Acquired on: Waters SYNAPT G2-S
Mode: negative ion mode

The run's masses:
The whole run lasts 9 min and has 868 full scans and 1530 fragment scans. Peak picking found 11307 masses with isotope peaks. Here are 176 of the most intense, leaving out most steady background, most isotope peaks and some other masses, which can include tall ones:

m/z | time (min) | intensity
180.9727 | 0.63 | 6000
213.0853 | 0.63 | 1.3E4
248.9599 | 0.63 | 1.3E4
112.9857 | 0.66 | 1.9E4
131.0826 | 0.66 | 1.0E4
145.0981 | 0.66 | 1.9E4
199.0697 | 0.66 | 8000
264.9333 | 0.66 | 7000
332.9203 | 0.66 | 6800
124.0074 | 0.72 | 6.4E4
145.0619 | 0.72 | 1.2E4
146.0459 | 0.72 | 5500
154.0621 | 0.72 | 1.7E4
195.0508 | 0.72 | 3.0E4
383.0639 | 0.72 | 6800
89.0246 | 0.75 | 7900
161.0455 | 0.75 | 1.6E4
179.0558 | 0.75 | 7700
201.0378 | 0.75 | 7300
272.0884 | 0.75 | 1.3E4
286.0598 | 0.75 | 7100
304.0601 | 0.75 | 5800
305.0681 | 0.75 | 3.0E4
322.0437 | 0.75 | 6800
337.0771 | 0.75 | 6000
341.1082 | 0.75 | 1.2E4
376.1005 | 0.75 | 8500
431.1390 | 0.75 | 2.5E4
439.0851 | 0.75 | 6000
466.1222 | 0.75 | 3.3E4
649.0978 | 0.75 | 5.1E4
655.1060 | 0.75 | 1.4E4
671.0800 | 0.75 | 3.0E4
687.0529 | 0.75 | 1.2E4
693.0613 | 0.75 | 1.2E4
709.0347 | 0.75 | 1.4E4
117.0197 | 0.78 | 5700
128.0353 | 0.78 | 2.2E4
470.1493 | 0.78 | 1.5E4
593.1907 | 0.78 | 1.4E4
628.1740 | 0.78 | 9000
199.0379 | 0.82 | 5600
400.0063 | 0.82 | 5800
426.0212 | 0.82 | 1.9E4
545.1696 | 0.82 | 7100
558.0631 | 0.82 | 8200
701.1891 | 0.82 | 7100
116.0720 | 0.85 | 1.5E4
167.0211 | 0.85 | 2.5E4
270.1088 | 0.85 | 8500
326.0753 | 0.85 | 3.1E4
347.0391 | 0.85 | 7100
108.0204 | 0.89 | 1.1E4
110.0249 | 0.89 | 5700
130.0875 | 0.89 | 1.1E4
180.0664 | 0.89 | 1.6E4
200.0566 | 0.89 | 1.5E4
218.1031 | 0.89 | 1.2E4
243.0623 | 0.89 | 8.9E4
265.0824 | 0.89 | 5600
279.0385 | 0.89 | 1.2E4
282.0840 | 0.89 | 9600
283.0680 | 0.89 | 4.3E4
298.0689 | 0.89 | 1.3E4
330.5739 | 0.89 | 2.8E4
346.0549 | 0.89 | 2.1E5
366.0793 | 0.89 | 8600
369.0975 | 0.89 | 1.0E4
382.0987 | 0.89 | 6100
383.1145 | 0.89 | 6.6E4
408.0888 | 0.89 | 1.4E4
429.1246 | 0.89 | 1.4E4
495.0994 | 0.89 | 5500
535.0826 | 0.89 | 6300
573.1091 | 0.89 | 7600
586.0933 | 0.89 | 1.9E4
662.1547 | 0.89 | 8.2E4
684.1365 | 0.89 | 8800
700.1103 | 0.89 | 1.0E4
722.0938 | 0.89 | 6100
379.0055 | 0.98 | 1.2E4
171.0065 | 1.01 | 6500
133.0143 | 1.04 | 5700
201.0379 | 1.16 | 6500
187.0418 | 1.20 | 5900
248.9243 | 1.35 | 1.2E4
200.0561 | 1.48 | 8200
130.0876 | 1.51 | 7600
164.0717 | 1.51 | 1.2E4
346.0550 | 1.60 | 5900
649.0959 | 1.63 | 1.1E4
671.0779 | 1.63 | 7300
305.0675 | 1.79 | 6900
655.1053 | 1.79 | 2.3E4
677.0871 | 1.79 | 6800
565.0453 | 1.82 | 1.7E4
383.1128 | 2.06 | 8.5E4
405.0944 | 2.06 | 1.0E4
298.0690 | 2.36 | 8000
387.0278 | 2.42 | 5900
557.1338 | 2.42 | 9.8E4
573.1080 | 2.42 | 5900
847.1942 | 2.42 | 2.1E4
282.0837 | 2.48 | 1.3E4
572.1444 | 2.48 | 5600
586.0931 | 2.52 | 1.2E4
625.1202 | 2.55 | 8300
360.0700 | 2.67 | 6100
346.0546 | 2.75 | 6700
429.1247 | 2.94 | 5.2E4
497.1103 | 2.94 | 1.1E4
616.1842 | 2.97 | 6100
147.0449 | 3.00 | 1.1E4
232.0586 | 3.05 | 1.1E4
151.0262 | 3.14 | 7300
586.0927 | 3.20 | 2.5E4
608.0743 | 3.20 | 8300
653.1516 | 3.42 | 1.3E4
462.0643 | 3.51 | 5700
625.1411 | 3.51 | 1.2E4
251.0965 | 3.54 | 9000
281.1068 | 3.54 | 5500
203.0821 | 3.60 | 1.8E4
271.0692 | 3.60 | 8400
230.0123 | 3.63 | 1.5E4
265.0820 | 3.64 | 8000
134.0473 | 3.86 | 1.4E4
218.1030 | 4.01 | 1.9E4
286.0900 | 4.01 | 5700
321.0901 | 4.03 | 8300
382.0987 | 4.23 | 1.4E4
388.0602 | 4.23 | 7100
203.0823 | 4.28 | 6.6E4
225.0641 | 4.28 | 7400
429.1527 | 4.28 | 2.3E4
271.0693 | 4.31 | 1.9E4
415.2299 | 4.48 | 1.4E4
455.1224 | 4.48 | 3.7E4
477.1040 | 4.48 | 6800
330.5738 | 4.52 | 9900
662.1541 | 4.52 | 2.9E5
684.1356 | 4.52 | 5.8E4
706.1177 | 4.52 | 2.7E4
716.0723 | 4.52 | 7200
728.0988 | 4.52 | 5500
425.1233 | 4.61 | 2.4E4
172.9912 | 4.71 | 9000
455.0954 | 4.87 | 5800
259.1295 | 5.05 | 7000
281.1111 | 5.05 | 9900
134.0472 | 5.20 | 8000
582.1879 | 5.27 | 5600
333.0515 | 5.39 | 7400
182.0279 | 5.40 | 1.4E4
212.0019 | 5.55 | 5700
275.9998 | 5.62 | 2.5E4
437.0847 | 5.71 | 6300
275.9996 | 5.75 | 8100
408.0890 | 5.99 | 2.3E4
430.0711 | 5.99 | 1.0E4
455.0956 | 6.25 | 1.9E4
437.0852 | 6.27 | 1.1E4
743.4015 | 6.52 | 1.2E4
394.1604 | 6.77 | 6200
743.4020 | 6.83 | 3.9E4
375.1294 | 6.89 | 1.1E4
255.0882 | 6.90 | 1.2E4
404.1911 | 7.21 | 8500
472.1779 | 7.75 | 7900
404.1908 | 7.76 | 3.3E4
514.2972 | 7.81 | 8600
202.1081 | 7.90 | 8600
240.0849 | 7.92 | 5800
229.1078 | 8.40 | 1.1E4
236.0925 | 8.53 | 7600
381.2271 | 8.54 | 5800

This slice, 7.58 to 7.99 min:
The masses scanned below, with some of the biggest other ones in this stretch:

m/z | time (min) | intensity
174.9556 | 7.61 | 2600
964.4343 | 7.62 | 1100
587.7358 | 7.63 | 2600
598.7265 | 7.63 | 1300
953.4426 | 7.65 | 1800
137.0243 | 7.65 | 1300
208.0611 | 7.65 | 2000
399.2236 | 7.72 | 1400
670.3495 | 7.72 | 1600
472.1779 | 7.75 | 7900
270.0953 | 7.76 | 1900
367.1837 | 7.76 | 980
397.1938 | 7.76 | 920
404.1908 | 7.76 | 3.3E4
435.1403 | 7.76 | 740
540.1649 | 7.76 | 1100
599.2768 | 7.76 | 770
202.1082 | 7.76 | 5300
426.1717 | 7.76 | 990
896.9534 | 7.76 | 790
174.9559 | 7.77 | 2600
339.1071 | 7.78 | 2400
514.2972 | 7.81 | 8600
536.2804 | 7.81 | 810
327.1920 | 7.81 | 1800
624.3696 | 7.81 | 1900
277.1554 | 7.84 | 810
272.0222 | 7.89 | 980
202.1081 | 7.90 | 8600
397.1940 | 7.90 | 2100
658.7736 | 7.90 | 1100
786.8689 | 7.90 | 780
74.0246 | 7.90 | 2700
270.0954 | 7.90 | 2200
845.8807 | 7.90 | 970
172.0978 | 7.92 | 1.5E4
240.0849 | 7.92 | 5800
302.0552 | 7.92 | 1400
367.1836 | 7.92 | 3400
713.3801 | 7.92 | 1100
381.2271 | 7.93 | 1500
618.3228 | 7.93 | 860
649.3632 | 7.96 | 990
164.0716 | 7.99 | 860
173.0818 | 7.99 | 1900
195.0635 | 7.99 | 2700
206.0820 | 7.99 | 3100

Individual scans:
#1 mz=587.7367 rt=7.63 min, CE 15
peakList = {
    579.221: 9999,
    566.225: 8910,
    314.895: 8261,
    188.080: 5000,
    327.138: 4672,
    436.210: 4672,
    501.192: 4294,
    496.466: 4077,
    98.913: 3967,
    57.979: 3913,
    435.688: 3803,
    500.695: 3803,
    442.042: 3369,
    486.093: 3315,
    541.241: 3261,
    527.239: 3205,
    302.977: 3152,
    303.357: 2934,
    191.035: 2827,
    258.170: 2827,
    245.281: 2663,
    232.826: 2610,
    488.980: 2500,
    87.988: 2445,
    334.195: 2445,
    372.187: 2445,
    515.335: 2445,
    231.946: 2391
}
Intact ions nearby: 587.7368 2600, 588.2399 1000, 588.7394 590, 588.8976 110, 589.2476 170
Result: Reads as multiply charged ion. This ion alone may not settle the call. Confidence 0.90.

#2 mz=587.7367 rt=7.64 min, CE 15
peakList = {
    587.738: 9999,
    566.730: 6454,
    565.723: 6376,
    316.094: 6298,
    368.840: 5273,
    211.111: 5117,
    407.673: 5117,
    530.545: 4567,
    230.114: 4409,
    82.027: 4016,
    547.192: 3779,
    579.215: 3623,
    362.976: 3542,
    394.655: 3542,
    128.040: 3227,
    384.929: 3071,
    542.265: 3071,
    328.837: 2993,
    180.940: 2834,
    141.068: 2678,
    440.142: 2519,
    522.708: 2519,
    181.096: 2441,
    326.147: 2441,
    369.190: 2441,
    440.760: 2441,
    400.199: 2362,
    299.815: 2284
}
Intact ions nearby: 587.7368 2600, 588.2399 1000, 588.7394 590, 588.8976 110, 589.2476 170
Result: Reads as multiply charged ion. This ion alone may not settle the call. Confidence 0.90.

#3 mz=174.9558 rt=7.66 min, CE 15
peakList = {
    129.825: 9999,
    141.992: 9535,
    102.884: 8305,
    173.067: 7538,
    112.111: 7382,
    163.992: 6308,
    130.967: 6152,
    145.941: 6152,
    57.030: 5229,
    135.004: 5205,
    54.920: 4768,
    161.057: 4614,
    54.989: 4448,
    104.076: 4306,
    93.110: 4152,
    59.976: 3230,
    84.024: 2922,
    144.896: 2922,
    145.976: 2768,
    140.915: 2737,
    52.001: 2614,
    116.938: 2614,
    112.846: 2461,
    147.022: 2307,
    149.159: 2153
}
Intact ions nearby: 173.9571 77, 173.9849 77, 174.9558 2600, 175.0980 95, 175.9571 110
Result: Ion formula probably CH5O6P2-. Much of the strong signal is not assigned to this ion.

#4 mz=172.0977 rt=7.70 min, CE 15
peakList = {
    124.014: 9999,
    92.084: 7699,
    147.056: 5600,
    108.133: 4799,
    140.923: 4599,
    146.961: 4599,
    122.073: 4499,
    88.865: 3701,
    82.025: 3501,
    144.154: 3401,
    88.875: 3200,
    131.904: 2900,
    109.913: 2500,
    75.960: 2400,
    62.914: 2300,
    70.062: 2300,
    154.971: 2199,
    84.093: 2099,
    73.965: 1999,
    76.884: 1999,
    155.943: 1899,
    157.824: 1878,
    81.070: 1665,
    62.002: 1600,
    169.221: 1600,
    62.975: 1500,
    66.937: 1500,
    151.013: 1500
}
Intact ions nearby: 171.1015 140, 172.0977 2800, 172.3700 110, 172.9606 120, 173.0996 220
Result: Ion formula probably C8H14NO3-. Much of the strong signal is not assigned to this ion.

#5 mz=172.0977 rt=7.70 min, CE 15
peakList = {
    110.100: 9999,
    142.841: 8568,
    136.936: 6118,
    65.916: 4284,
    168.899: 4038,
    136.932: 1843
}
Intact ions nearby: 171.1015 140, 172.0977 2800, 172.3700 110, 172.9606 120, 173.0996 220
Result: Ion formula probably C8H14NO3-. Much of the strong signal is not assigned to this ion.

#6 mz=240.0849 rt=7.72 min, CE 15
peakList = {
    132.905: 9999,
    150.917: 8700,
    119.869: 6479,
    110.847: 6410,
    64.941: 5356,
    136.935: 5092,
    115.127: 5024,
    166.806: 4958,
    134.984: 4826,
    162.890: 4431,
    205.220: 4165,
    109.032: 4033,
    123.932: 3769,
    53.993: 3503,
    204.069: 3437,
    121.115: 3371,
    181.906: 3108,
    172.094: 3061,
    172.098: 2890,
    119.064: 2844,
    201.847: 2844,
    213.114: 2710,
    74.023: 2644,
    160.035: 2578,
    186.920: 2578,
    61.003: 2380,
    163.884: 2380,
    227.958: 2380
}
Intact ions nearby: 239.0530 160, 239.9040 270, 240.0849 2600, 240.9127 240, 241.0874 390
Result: Appears at about the same time as scan 4, and the two masses fit one molecule, C8H15NO3, as [M-H]- there and [M-H+HCOONa]- here. So this ion is probably C9H15NNaO5-.

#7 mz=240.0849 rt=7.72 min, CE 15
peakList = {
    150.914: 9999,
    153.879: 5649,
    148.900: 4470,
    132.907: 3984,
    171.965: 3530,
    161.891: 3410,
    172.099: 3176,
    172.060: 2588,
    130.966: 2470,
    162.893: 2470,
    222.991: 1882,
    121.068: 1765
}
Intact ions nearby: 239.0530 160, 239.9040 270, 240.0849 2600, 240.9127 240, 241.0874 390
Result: Comes out with scan 4, and the two masses fit one molecule, C8H15NO3, as [M-H]- there and [M-H+HCOONa]- here. So this ion is probably C9H15NNaO5-.

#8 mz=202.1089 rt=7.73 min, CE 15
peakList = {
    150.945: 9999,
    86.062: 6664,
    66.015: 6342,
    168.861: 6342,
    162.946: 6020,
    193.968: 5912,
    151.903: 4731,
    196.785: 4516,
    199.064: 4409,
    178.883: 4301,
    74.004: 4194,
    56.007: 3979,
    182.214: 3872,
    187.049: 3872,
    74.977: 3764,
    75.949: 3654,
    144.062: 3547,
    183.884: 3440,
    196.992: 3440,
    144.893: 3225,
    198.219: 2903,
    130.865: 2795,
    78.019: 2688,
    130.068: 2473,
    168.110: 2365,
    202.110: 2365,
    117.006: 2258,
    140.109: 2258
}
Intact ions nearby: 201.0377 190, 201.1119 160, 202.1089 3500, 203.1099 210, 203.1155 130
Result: Not annotated.

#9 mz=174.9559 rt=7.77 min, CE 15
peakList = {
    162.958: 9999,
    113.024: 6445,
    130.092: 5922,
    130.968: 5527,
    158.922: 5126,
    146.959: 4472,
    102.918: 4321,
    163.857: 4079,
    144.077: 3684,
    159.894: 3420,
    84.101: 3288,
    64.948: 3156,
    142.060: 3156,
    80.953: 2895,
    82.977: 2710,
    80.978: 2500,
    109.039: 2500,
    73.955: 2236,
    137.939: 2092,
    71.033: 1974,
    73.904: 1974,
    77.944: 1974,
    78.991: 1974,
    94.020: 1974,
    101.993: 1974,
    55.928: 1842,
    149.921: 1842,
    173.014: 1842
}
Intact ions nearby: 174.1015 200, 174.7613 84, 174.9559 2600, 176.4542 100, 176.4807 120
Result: Ion formula probably CH5O6P2-. Much of the strong signal is not assigned to this ion.

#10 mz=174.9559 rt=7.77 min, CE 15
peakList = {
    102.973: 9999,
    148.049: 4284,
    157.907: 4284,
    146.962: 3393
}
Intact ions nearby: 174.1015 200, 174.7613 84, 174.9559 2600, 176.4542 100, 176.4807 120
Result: Ion formula probably CH5O6P2-. This scan alone may not settle the call. Much of the strong signal is not assigned to this ion.

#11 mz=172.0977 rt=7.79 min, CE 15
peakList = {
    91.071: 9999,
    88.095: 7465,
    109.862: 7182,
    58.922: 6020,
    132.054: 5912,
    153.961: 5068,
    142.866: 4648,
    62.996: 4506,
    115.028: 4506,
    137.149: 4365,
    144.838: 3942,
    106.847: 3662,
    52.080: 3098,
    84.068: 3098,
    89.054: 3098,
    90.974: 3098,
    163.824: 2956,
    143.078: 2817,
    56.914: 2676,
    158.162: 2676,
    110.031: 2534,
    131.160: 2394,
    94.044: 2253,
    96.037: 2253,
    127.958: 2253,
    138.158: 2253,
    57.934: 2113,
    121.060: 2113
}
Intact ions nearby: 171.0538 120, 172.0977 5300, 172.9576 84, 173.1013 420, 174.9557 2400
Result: Ion formula probably C8H14NO3-. Much of the strong signal is not assigned to this ion.

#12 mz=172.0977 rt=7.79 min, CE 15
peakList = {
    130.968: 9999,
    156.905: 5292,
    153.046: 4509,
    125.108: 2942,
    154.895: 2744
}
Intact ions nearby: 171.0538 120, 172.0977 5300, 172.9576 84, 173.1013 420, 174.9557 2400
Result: Ion formula probably C8H14NO3-. Much of the strong signal is not assigned to this ion.

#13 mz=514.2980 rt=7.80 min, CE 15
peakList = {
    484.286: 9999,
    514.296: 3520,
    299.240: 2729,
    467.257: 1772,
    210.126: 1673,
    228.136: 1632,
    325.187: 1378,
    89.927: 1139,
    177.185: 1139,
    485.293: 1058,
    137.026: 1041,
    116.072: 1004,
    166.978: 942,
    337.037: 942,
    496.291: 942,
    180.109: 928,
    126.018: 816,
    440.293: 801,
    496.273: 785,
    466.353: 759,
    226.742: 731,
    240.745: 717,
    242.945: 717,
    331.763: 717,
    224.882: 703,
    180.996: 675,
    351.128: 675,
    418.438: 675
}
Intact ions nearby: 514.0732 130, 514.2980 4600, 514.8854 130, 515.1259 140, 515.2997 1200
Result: No annotation.

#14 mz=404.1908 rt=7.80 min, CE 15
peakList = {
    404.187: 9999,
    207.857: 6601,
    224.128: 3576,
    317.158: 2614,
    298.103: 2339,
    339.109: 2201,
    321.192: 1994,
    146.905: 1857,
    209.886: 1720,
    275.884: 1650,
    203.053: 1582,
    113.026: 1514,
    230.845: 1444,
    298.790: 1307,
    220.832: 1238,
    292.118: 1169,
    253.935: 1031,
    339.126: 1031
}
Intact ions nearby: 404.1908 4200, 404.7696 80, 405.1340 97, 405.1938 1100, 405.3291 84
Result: Losses from the precursor: C6H12O6 to 224.128.

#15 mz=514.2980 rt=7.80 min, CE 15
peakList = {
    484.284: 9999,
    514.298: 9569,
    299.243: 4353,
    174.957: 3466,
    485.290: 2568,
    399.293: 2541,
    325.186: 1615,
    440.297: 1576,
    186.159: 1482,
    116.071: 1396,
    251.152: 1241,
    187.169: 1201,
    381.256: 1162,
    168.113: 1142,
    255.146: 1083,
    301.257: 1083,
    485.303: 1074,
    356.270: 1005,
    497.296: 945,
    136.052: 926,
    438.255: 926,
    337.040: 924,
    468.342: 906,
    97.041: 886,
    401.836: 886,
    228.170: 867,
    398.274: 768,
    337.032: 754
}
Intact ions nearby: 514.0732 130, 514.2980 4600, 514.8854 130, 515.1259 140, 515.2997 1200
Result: No confident match or formula.

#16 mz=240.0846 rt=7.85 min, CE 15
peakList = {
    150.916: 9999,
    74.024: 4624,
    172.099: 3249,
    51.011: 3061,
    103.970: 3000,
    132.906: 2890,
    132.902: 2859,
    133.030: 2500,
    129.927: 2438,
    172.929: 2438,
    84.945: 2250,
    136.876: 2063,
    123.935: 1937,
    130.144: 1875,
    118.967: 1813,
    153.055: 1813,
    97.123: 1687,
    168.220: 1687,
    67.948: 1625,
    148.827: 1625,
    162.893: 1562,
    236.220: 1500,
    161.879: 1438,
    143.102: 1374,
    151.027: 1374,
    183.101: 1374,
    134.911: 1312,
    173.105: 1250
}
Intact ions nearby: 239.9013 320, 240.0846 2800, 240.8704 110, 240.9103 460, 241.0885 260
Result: Elutes with scan 4, and the two masses fit one molecule, C8H15NO3, as [M-H]- there and [M-H+HCOONa]- here. The ion is then C9H15NNaO5-.

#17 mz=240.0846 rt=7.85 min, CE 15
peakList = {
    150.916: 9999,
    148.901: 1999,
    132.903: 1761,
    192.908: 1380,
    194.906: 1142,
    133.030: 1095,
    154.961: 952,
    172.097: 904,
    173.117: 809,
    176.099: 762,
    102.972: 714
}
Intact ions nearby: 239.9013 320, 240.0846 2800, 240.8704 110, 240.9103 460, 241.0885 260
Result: Elutes with scan 4, and together they fit one molecule, C8H15NO3, as [M-H]- there and [M-H+HCOONa]- here. That would make the ion C9H15NNaO5-.

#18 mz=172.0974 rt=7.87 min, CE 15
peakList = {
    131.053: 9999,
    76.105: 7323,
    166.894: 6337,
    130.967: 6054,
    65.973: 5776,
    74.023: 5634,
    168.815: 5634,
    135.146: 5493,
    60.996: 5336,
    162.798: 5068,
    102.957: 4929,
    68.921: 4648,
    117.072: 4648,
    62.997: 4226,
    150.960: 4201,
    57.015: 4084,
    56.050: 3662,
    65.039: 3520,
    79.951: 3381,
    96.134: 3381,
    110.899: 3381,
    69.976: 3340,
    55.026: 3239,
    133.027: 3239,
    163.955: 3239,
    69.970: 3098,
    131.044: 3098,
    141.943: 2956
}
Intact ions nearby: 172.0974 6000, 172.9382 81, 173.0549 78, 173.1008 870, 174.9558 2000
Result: Fragment formulas: 65.039 C5H5-, 56.050 C3H6N-. Ion formula probably C8H14NO3-. Much of the strong signal is not assigned to this ion.

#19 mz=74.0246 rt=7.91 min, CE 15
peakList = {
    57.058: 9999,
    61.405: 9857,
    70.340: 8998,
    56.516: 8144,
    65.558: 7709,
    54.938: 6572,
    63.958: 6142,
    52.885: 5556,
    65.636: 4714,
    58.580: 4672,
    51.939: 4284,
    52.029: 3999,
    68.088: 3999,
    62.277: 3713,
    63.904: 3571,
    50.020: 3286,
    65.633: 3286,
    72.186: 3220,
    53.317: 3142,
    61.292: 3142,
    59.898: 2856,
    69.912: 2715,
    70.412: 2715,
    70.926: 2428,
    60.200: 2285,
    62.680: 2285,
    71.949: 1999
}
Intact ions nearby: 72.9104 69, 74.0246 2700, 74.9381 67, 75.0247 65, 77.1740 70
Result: Composition C2H4NO2-; not identified further. Much of the strong signal is not assigned to this ion.

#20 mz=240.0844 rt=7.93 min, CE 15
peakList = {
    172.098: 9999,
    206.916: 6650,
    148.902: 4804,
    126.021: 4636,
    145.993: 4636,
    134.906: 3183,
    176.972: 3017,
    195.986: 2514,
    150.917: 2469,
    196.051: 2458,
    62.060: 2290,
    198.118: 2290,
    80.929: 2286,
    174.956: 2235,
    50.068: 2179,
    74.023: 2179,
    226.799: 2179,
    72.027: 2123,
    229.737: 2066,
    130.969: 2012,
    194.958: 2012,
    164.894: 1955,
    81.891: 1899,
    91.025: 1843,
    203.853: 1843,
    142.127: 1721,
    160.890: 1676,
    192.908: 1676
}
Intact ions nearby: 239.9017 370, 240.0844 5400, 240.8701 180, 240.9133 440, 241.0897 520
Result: This mass peaks at the same time as that of scan 4, and the two masses fit one molecule, C8H15NO3, as [M-H]- there and [M-H+HCOONa]- here. So this ion is probably C9H15NNaO5-.

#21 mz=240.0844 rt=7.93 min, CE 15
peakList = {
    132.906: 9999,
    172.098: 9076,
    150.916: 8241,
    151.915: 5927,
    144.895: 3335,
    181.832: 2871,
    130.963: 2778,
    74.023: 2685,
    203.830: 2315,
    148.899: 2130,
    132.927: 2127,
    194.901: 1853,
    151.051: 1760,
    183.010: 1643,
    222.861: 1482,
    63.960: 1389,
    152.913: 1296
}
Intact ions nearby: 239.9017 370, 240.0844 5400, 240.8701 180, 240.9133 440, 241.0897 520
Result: This mass peaks at the same time as that of scan 4, and the two masses fit one molecule, C8H15NO3, as [M-H]- there and [M-H+HCOONa]- here. The ion is then C9H15NNaO5-.

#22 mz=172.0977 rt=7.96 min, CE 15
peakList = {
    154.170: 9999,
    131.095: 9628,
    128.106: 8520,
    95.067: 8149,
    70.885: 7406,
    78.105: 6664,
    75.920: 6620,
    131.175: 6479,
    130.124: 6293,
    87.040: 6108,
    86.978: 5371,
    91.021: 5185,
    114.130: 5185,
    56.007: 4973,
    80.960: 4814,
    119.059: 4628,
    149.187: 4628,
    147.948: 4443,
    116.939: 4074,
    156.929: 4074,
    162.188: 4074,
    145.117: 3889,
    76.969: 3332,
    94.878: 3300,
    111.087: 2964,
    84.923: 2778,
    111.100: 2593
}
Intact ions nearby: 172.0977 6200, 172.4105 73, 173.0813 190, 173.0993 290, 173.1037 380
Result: Ion formula probably C8H14NO3-. Much of the strong signal is not assigned to this ion.

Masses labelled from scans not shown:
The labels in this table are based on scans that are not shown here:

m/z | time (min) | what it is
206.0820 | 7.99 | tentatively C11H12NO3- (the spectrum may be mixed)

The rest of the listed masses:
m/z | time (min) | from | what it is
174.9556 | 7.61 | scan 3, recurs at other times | tentatively CH5O6P2- (the spectrum may be mixed) (perhaps background, or a peak's tail)
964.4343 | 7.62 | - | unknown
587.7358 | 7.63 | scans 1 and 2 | probably a multiply charged ion
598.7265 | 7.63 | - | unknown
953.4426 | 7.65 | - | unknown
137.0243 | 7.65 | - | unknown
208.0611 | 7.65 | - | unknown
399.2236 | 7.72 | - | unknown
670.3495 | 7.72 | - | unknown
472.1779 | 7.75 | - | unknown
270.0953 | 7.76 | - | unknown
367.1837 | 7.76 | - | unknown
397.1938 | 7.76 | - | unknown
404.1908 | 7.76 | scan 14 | unknown
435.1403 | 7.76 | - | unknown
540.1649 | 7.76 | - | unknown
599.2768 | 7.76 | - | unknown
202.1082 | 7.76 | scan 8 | unknown
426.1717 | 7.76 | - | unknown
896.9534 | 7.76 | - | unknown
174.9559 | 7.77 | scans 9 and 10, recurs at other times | tentatively CH5O6P2- (the spectrum may be mixed) (perhaps background, or a peak's tail)
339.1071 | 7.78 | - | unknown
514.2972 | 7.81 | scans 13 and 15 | unknown
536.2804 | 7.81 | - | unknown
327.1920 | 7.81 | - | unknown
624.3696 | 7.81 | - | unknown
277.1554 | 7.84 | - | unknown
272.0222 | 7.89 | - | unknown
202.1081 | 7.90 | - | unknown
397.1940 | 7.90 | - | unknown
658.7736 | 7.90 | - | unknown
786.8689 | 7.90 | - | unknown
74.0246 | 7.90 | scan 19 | probably C2H4NO2- (the spectrum may be mixed)
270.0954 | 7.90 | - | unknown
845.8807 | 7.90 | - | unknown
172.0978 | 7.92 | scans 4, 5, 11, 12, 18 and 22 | tentatively C8H14NO3- (the spectrum may be mixed), which with 240.0849 and 367.1836 fits [M-H]- of C8H15NO3
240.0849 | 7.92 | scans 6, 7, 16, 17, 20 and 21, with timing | probably [M-H+HCOONa]- of the molecule that gives 172.0978 (tentatively C8H15NO3)
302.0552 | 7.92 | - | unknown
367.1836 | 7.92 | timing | probably [2M+Na-2H]- of the molecule that gives 172.0978 (tentatively C8H15NO3)
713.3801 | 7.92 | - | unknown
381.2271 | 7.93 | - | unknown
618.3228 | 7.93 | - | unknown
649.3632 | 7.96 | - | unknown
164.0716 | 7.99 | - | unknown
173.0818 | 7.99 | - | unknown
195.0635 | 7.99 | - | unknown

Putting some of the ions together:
- At 7.92 min, 3 masses probably come from one molecule, C8H15NO3: 172.0978 [M-H]-, 240.0849 [M-H+HCOONa]- and 367.1836 [2M+Na-2H]-.